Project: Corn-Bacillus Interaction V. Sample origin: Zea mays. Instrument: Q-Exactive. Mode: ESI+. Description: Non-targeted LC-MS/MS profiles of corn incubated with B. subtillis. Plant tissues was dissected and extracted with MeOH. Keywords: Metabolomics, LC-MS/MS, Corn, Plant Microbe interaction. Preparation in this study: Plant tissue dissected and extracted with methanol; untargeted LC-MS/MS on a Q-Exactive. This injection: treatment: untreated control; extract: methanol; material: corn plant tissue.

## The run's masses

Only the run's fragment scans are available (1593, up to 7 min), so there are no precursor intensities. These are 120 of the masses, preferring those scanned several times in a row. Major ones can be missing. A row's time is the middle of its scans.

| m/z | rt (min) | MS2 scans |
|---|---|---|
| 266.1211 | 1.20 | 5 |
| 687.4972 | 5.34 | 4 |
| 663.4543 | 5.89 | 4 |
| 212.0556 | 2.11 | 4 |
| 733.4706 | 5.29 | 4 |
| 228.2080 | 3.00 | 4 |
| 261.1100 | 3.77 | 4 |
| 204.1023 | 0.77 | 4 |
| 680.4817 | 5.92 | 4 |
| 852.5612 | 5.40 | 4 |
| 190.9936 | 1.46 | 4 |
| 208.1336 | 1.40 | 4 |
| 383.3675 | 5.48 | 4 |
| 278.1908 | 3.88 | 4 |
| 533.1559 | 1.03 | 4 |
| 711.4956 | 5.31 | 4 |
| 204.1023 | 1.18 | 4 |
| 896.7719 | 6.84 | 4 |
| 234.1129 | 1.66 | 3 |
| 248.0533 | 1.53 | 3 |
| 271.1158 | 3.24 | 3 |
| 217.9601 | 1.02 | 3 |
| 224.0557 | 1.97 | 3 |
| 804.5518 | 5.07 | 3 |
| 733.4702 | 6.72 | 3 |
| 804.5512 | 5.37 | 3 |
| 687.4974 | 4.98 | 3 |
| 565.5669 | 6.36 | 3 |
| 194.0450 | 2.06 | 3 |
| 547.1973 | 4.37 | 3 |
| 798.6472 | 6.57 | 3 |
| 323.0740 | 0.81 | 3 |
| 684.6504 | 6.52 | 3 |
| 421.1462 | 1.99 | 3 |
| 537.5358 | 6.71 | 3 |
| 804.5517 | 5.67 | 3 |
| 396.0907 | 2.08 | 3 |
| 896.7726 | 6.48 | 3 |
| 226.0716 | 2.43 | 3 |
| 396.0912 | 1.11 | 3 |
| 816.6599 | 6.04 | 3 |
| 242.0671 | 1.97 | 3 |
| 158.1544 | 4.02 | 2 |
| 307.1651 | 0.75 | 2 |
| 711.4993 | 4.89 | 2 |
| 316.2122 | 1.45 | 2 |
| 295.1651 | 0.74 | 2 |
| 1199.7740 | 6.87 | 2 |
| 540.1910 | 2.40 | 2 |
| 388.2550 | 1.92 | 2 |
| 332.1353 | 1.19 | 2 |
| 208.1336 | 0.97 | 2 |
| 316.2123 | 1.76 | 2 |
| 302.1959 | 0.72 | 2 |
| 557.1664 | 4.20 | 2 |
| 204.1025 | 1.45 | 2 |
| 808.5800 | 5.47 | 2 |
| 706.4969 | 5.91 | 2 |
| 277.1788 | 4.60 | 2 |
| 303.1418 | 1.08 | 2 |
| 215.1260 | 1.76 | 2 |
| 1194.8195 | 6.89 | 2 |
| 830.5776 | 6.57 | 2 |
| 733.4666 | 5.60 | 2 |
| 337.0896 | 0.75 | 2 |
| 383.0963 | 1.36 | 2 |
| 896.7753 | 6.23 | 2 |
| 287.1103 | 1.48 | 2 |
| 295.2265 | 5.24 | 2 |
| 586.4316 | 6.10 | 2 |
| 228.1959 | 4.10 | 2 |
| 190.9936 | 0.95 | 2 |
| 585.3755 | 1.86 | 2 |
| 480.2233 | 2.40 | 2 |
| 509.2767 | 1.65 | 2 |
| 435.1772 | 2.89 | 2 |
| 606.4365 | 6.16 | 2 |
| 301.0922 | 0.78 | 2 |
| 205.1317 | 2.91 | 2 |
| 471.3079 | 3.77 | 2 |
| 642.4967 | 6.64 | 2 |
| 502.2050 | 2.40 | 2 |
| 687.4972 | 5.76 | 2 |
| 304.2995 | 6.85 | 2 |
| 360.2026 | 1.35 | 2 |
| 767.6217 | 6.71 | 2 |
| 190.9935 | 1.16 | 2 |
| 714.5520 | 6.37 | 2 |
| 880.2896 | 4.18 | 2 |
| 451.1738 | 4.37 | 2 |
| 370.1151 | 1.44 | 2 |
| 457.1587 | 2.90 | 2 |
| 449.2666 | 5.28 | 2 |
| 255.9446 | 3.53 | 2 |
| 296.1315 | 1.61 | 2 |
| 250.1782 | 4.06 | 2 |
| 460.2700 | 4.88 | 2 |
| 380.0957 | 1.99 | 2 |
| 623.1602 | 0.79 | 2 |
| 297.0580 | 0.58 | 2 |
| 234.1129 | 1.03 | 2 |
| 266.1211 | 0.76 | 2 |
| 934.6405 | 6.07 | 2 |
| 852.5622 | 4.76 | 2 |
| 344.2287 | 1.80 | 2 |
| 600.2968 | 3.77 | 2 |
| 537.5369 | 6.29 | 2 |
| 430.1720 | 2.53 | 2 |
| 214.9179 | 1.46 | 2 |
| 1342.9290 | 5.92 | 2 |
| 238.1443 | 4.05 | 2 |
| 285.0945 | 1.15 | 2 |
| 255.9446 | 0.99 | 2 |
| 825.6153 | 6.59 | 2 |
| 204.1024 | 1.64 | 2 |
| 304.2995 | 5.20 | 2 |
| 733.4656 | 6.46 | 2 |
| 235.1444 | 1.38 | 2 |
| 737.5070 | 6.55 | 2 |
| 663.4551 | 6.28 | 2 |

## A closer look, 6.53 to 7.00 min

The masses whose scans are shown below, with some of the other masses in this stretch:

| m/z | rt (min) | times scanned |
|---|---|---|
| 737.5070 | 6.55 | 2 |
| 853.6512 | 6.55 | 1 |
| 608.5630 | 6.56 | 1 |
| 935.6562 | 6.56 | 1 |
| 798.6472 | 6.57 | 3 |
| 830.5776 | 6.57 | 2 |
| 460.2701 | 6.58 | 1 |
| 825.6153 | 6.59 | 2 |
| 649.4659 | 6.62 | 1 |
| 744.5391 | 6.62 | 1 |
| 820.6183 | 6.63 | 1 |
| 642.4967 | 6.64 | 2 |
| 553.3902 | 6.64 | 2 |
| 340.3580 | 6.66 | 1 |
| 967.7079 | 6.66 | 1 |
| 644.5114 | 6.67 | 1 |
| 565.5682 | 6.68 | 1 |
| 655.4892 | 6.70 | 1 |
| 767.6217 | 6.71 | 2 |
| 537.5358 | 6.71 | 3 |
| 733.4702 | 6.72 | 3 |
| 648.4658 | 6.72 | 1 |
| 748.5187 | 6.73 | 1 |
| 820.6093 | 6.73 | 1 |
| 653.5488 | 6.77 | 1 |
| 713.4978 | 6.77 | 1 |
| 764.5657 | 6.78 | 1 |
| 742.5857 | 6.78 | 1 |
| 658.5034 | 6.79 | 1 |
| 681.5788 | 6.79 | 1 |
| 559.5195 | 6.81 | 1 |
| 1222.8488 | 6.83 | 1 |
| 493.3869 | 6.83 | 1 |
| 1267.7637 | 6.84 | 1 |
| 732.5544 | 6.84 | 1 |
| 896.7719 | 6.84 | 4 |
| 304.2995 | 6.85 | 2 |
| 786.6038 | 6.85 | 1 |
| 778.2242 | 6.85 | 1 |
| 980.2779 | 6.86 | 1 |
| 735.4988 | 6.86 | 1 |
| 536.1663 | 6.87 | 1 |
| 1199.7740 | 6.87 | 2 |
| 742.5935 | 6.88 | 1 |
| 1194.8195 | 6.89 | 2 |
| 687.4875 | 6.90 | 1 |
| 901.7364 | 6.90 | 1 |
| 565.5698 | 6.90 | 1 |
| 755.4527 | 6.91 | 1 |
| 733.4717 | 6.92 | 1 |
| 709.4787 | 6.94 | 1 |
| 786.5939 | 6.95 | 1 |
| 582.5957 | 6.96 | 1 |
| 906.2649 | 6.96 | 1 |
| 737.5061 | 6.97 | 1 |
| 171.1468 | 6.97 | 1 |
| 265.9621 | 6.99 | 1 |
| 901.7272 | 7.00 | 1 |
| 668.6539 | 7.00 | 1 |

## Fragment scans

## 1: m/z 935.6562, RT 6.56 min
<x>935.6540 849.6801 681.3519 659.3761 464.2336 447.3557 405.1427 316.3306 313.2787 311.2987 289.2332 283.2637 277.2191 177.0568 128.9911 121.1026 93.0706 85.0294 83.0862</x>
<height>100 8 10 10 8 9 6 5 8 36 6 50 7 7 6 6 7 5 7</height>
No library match. Formula: undetermined. Small ions: 93.0706 C7H9+, 85.0294 C4H5O2+, 83.0862 C6H11+.

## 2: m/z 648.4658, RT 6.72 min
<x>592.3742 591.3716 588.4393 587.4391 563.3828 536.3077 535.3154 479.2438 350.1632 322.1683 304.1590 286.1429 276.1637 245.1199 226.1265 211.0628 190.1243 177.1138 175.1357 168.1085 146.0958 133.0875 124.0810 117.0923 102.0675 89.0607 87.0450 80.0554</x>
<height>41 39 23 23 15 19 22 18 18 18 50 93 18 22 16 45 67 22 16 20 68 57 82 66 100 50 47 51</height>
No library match. Formula: undetermined. Small ions: 89.0607 C4H9O2+, 87.0450 C4H7O2+. Often a marker: 89.0607 (polyethylene glycol unit); isomers are possible.

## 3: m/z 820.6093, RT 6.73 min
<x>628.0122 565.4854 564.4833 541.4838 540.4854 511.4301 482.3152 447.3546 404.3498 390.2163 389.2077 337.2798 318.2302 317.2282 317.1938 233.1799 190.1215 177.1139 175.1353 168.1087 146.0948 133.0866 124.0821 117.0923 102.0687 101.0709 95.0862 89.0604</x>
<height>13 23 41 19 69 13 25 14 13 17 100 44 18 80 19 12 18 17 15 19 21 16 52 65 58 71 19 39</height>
Ion formula probably C44H87NO10P+. Estimated probability 0.58.
Peak formulas, by exact mass: m/z 95.0862 C7H11+ | m/z 175.1353 C12H17N+• | m/z 317.2282 C24H29+ | m/z 389.2077 C19H34O6P+ | m/z 511.4301 C31H60O3P+ | m/z 541.4838 C33H65O5+ | m/z 564.4833 C31H66NO7+ | m/z 565.4854 C35H65O5+

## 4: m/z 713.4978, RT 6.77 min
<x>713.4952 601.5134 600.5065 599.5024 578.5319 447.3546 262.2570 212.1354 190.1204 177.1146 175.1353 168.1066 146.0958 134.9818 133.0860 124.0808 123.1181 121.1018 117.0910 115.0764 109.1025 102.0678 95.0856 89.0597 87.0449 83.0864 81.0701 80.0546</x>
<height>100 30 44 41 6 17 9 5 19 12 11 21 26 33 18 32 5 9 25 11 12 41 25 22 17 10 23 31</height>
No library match. Formula: undetermined. Small ions: 121.1018 C9H13+, 115.0764 C6H11O2+, 95.0856 C7H11+, 89.0597 C4H9O2+, 87.0449 C4H7O2+, 83.0864 C6H11+, 81.0701 C6H9+. Often a marker: 89.0597 (polyethylene glycol unit); isomers are possible.

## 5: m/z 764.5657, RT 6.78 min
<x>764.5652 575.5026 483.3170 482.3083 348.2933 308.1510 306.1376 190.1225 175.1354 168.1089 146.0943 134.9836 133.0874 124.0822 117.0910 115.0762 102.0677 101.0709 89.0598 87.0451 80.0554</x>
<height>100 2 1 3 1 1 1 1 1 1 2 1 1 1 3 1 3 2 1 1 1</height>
Probably HexCer 36:2;O3, C42H79NO9, as [M+Na]+. This scan alone may not settle the call. Estimated probability 0.75.
Peak formulas, by exact mass: m/z 87.0451 C4H7O2+ | m/z 115.0762 C6H11O2+ | m/z 117.0910 C6H13O2+ | m/z 146.0943 C8H13NNa+ | m/z 175.1354 C12H17N+• | m/z 190.1225 C12H16NO+ | m/z 308.1510 C16H22NO5+ | m/z 482.3083 C24H45NNaO7+ | m/z 764.5652 precursor

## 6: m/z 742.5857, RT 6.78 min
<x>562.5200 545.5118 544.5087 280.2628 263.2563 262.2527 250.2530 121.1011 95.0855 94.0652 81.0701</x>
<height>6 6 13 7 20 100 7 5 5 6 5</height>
Comes out with scan 5, and together they fit one molecule, C42H79NO9, as [M+Na]+ there and [M+H]+ here. Lipid HexCer 36:2;O3 (C42H79NO9, [M+H]+); chains and positions are not fixed. Estimated probability 0.97.
Peak formulas, by exact mass: m/z 81.0701 C6H9+ | m/z 94.0652 C6H8N+ | m/z 95.0855 C7H11+ | m/z 121.1011 C9H13+ | m/z 250.2530 C17H32N+ | m/z 262.2527 C18H32N+ | m/z 280.2628 C18H34NO+ | m/z 544.5087 C36H66NO2+ | m/z 562.5200 C36H68NO3+

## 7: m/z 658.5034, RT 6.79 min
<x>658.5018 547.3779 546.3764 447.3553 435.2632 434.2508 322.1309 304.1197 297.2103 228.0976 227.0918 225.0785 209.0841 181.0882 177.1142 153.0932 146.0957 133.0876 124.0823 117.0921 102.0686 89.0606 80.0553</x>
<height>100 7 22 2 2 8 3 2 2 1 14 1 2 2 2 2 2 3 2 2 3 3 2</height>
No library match. Formula: undetermined. Small ions: 117.0921 C6H13O2+, 89.0606 C4H9O2+.

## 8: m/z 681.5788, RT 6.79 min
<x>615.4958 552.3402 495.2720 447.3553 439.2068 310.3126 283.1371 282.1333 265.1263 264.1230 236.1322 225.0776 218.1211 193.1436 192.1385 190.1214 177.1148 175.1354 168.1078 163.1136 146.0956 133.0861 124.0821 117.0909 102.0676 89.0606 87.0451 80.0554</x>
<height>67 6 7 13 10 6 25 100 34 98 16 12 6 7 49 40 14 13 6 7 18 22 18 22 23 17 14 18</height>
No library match. Formula: undetermined. Small ions: 89.0606 C4H9O2+, 87.0451 C4H7O2+. Often a marker: 89.0606 (polyethylene glycol unit); isomers are possible.

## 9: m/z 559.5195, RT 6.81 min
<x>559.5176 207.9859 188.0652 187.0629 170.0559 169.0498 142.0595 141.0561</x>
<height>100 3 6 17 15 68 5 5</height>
Ion formula probably C36H67N2O2+. This scan alone may not settle the call.

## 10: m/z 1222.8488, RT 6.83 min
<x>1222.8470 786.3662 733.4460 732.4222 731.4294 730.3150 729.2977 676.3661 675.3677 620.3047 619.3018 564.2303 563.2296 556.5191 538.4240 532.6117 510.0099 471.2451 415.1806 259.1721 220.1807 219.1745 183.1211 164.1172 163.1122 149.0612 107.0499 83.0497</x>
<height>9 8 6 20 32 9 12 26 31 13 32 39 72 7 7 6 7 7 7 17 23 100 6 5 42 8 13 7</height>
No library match. Formula: undetermined. Small ions: 107.0499 C7H7O+, 83.0497 C5H7O+.

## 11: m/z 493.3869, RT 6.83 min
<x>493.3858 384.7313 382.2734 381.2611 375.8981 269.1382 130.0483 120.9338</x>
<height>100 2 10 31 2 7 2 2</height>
Ion formula probably C28H54NaO5+. This scan alone may not settle the call. Estimated probability 0.81.
Peak formulas, by exact mass: m/z 381.2611 C20H38NaO5+ | m/z 493.3858 precursor
Chance of each structure for C28H54O5 [M+Na]+: hexadecyl 2-(2-octan-4-yloxy-2-oxoethoxy)acetate, CCCCCCCCCCCCCCCCOC(=O)COCC(=O)OC(CCC)CCCC, p=0.10 | other, p=0.90

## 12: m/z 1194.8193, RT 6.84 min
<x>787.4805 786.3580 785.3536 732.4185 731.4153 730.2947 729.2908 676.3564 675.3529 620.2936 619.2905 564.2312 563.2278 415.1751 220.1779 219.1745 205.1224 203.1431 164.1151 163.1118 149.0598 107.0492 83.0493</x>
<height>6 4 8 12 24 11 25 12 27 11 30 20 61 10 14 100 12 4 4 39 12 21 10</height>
[M+NH4]+ of C73H108O12, probably Antioxidant 1010, CC(C)(C)c1cc(CCC(=O)OCC(COC(=O)CCc2cc(C(C)(C)C)c(O)c(C(C)(C)C)c2)(COC(=O)CCc2cc(C(C)(C)C)c(O)c(C(C)(C)C)c2)COC(=O)CCc2cc(C(C)(C)C)c(O)c(C(C)(C)C)c2)cc(C(C)(C)C)c1O. Estimated probability 0.84.
Peak formulas, by exact mass: m/z 83.0493 C5H7O+ | m/z 107.0492 C7H7O+ hydroxybenzyl | m/z 149.0598 C9H9O2+ | m/z 163.1118 C11H15O+ | m/z 203.1431 C14H19O+ | m/z 205.1224 C13H17O2+ | m/z 219.1745 C15H23O+ (piece *Cc1cc(C(C)(C)C)c(O)c(C(C)(C)C)c1) | m/z 415.1751 C23H27O7+ | m/z 675.3529 C40H51O9+ | m/z 729.2908 C41H45O12+ | m/z 731.4153 C44H59O9+ | m/z 785.3536 C45H53O12+ | m/z 787.4805 C48H67O9+
Chance of each structure for C73H108O12 [M+NH4]+: Antioxidant 1010, CC(C)(C)c1cc(CCC(=O)OCC(COC(=O)CCc2cc(C(C)(C)C)c(O)c(C(C)(C)C)c2)(COC(=O)CCc2cc(C(C)(C)C)c(O)c(C(C)(C)C)c2)COC(=O)CCc2cc(C(C)(C)C)c(O)c(C(C)(C)C)c2)cc(C(C)(C)C)c1O, p=0.84 | other, p=0.16

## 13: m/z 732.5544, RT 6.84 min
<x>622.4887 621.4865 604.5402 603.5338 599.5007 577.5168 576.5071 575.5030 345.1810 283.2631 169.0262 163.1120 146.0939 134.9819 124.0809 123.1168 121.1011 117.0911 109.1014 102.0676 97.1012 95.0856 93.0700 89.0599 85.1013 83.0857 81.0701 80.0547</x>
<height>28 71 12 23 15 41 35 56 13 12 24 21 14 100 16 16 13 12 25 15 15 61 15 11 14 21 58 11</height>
Ion formula probably C40H79NO8P+. This scan alone may not settle the call. Estimated probability 0.74.
Peak formulas, by exact mass: m/z 81.0701 C6H9+ | m/z 83.0857 C6H11+ | m/z 85.1013 C6H13+ | m/z 93.0700 C7H9+ | m/z 95.0856 C7H11+ | m/z 97.1012 C7H13+ | m/z 109.1014 C8H13+ | m/z 117.0911 C6H13O2+ | m/z 121.1011 C9H13+ | m/z 123.1168 C9H15+ | m/z 163.1120 C11H15O+ | m/z 169.0262 C4H10O5P+ | m/z 283.2631 C18H35O2+ | m/z 345.1810 C17H30O5P+ | m/z 575.5030 C37H67O4+ | m/z 577.5168 C37H69O4+ | m/z 599.5007 C39H67O4+ | m/z 603.5338 C39H71O4+ | m/z 604.5402 C35H75NO4P+ | m/z 621.4865 C34H70O7P+

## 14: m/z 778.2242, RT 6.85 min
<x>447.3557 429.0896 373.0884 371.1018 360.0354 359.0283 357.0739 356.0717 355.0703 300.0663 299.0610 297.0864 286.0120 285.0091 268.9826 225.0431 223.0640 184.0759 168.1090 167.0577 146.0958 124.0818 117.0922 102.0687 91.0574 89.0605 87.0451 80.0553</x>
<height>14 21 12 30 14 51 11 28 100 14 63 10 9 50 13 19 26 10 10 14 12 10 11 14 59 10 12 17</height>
Reads as siloxane background ion. Estimated probability 0.95.

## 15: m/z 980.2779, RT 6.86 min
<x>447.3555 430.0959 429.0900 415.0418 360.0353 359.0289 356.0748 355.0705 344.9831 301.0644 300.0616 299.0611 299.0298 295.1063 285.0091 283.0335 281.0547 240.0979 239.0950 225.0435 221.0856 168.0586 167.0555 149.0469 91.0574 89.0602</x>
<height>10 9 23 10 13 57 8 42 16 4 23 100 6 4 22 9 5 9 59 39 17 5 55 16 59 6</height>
Reads as siloxane background ion. Estimated probability 0.95.

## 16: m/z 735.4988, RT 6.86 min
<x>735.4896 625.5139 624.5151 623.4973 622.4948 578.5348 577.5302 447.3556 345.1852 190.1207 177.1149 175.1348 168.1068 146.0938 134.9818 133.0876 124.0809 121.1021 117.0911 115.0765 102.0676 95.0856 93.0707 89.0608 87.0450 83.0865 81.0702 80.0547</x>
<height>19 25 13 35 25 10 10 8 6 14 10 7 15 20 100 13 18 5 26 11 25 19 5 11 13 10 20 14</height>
Ion formula probably C40H73NaO8P+. Another ion of the same compound would help confirm this. Estimated probability 0.66.
Peak formulas, by exact mass: m/z 81.0702 C6H9+ | m/z 83.0865 C6H11+ | m/z 87.0450 C4H7O2+ | m/z 93.0707 C7H9+ | m/z 95.0856 C7H11+ | m/z 115.0765 C6H11O2+ | m/z 117.0911 C6H13O2+ | m/z 121.1021 C9H13+ | m/z 134.9818 CH5NaO4P+ | m/z 577.5302 C39H70NaO+ | m/z 625.5139 C39H70NaO4+ | m/z 735.4896 precursor

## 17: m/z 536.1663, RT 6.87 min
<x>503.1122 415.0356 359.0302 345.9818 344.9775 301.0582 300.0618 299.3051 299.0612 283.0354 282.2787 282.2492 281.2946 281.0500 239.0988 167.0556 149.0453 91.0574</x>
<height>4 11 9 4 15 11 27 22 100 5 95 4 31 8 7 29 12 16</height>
Reads as siloxane background ion. Estimated probability 0.95.

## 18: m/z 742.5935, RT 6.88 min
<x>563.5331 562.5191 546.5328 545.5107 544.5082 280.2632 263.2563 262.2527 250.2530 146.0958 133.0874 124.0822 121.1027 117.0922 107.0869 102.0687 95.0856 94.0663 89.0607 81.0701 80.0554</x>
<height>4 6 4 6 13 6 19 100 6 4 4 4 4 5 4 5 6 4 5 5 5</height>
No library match. Formula: undetermined. Small ions: 95.0856 C7H11+, 81.0701 C6H9+.

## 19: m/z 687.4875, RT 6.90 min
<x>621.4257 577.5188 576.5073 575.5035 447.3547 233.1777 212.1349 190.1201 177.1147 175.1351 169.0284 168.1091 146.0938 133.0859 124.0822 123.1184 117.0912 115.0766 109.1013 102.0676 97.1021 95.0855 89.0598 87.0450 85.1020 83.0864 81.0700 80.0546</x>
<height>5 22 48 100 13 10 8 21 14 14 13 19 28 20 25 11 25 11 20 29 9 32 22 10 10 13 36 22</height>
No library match. Formula: undetermined. Small ions: 109.1013 C8H13+, 97.1021 C7H13+, 95.0855 C7H11+, 89.0598 C4H9O2+, 87.0450 C4H7O2+, 85.1020 C6H13+, 83.0864 C6H11+, 81.0700 C6H9+. Often a marker: 89.0598 (polyethylene glycol unit); isomers are possible.

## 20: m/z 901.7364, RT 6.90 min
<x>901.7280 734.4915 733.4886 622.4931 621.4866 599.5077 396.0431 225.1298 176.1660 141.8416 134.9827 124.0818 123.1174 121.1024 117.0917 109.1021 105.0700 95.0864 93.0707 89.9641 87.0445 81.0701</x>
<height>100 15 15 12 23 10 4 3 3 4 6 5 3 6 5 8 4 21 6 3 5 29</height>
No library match. Formula: undetermined. Small ions: 123.1174 C9H15+, 117.0917 C6H13O2+, 109.1021 C8H13+, 105.0700 C8H9+, 95.0864 C7H11+, 93.0707 C7H9+, 87.0445 C4H7O2+, 81.0701 C6H9+.

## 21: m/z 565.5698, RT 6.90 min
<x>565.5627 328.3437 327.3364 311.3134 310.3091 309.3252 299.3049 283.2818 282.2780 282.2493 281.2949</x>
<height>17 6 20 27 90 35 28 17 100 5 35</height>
[M+H]+ of C36H72N2O2; probably N-[2-(hexadecanoylamino)ethyl]octadecanamide, CCCCCCCCCCCCCCCCCC(=O)NCCNC(=O)CCCCCCCCCCCCCCC or a near isomer. Estimated probability 0.73.
Peak formulas, by exact mass: m/z 281.2949 C18H37N2+ | m/z 282.2780 C18H36NO+ | m/z 299.3049 C18H39N2O+ | m/z 309.3252 C20H41N2+ | m/z 310.3091 C20H40NO+ | m/z 327.3364 C20H43N2O+ | m/z 565.5627 precursor

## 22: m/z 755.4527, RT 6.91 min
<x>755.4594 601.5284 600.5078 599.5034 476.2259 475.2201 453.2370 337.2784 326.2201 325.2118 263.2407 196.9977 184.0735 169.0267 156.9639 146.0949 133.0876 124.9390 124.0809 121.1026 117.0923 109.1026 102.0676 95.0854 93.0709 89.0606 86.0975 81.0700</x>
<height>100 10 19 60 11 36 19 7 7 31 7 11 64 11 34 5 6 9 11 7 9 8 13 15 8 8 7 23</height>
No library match. Formula: undetermined. Small ions: 95.0854 C7H11+, 93.0709 C7H9+, 89.0606 C4H9O2+, 86.0975 C5H12N+, 81.0700 C6H9+.

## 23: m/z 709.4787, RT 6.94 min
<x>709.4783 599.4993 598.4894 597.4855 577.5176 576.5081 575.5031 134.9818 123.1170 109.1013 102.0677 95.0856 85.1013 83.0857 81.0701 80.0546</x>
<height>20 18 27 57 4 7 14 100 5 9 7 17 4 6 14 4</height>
C38H71NaO8P+; most likely C38H71O8P as [M+Na]+. No structure assigned. Estimated probability 0.99. Likely class: Glycerophospholipids.
Peak formulas, by exact mass: m/z 81.0701 C6H9+ | m/z 83.0857 C6H11+ | m/z 85.1013 C6H13+ | m/z 95.0856 C7H11+ | m/z 109.1013 C8H13+ | m/z 123.1170 C9H15+ | m/z 134.9818 CH5NaO4P+ | m/z 599.4993 C37H68NaO4+ | m/z 709.4783 precursor
Chance of each structure for C38H71O8P [M+Na]+: CCCCCC=CCC=CCCCCCCCC(=O)OC(COC(=O)CCCCCCCCCCCCCCC)COP(=O)(O)OC, p=0.21 | CCCC=CCC=CCCCCCCCC(=O)OC(COC(=O)CCCCCCCCCCCCCCCCC)COP(=O)(O)OC, p=0.04 | CCCCCC=CCC=CCCCCCCCCCC(=O)OC(COC(=O)CCCCCCCCCCCCC)COP(=O)(O)OC, p=0.03 | CCCCCCC=CCC=CCCCCCCCC(=O)OC(COC(=O)CCCCCCCCCCCCCC)COP(=O)(O)OC, p=0.03 | other, p=0.69

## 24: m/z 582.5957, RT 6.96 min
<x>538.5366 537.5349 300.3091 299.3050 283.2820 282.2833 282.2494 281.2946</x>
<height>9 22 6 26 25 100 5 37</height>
Appears at about the same time as scan 21, and the two masses fit one molecule, C36H72N2O2, as [M+H]+ there and [M+NH4]+ here. The ion is then C36H76N3O2+.

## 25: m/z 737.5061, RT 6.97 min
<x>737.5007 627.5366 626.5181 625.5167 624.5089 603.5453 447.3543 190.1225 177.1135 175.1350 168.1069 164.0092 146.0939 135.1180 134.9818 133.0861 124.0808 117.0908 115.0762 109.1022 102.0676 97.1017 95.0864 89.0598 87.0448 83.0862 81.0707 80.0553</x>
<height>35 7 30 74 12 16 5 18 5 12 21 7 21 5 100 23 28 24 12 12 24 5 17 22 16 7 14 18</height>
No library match. Formula: undetermined. Small ions: 135.1180 C10H15+, 115.0762 C6H11O2+, 109.1022 C8H13+, 97.1017 C7H13+, 95.0864 C7H11+, 89.0598 C4H9O2+, 87.0448 C4H7O2+, 83.0862 C6H11+, 81.0707 C6H9+. Often a marker: 89.0598 (polyethylene glycol unit); isomers are possible.

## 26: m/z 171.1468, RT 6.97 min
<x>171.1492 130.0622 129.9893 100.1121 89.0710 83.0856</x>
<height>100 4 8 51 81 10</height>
C9H19N2O+; most likely C9H18N2O as [M+H]+. No structure assigned. Estimated probability 0.89.
Peak formulas, by exact mass: m/z 83.0856 C6H11+ loss of C3H8N2O | m/z 89.0710 C3H9N2O+ loss of C6H10 | m/z 100.1121 C6H14N+ loss of C3H5NO | m/z 171.1492 precursor

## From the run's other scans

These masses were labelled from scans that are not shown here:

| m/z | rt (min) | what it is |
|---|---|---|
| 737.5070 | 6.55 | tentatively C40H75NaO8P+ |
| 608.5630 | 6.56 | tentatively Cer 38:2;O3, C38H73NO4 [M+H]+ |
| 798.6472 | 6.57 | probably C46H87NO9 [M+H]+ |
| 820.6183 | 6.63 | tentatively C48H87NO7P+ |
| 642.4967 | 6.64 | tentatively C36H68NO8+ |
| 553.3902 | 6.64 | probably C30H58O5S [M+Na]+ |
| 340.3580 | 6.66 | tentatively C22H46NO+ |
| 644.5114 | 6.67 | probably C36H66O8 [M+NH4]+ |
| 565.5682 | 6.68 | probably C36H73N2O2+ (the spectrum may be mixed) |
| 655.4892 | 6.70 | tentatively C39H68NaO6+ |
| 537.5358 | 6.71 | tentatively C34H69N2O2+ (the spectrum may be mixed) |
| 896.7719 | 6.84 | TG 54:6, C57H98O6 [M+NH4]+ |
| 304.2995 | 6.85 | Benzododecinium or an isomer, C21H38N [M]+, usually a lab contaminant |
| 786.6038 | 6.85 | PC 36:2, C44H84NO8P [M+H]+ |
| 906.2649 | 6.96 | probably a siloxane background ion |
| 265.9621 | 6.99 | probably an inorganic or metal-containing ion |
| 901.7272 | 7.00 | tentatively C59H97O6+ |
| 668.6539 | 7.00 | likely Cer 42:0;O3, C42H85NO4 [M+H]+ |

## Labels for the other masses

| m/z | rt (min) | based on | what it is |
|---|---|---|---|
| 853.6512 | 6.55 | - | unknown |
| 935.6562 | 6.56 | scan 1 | unknown |
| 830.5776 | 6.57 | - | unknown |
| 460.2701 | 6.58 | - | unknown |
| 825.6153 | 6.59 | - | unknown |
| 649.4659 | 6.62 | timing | probably [M+Na]+ of the molecule that gives 644.5114 (C36H66O8) |
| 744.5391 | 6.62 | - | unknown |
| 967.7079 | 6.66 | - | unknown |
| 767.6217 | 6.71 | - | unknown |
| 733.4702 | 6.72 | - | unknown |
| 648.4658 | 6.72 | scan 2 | unknown |
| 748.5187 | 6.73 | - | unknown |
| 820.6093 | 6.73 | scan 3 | tentatively C44H87NO10P+ |
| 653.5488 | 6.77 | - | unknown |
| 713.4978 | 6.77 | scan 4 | unknown |
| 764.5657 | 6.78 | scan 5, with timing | probably [M+Na]+ of the molecule that gives 742.5857 (HexCer 36:2;O3) |
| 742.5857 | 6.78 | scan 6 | HexCer 36:2;O3, C42H79NO9 [M+H]+ |
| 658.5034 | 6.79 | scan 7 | unknown |
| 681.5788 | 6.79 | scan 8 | unknown |
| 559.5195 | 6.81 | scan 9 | tentatively C36H67N2O2+ |
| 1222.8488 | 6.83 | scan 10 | unknown |
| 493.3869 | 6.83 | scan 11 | tentatively C28H54NaO5+ |
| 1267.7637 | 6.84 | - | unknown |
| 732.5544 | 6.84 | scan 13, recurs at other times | tentatively C40H79NO8P+ (perhaps background, or a peak's tail) |
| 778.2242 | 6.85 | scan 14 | probably a siloxane background ion |
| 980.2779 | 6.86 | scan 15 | probably a siloxane background ion |
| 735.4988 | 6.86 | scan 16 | tentatively C40H73NaO8P+ |
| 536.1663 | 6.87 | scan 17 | probably a siloxane background ion |
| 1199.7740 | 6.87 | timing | probably [M+Na]+ of the molecule that gives 1194.8195 (likely Antioxidant 1010), usually a lab contaminant |
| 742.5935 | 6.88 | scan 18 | unknown |
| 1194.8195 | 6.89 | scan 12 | likely Antioxidant 1010, C73H108O12 [M+NH4]+, usually a lab contaminant |
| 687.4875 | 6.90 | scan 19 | unknown |
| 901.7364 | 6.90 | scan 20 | unknown |
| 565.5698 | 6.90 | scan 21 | likely N-[2-(hexadecanoylamino)ethyl]octadecanamide or an isomer, C36H72N2O2 [M+H]+, usually a lab contaminant |
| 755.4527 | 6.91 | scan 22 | unknown |
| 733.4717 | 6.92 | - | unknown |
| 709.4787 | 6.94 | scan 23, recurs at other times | probably C38H71O8P [M+Na]+ (perhaps background, or a peak's tail) |
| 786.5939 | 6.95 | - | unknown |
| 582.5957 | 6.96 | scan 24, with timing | probably [M+NH4]+ of the molecule that gives 565.5698 (likely N-[2-(hexadecanoylamino)ethyl]octadecanamide or an isomer), usually a lab contaminant |
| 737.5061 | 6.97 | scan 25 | unknown |
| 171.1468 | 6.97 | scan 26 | probably C9H18N2O [M+H]+ |

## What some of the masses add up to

- At 6.67 min, 2 masses probably come from one molecule, C36H66O8: 644.5114 [M+NH4]+ and 649.4659 [M+Na]+.
- At 6.78 min, 2 masses probably come from one molecule, HexCer 36:2;O3 (C42H79NO9): 742.5857 [M+H]+ and 764.5657 [M+Na]+.
- At 6.89 min, 2 masses probably come from one molecule, likely Antioxidant 1010 (C73H108O12), usually a lab contaminant: 1194.8195 [M+NH4]+ and 1199.7740 [M+Na]+.
- At 6.90 min, 2 masses probably come from one molecule, likely N-[2-(hexadecanoylamino)ethyl]octadecanamide or an isomer (C36H72N2O2), usually a lab contaminant: 565.5698 [M+H]+ and 582.5957 [M+NH4]+.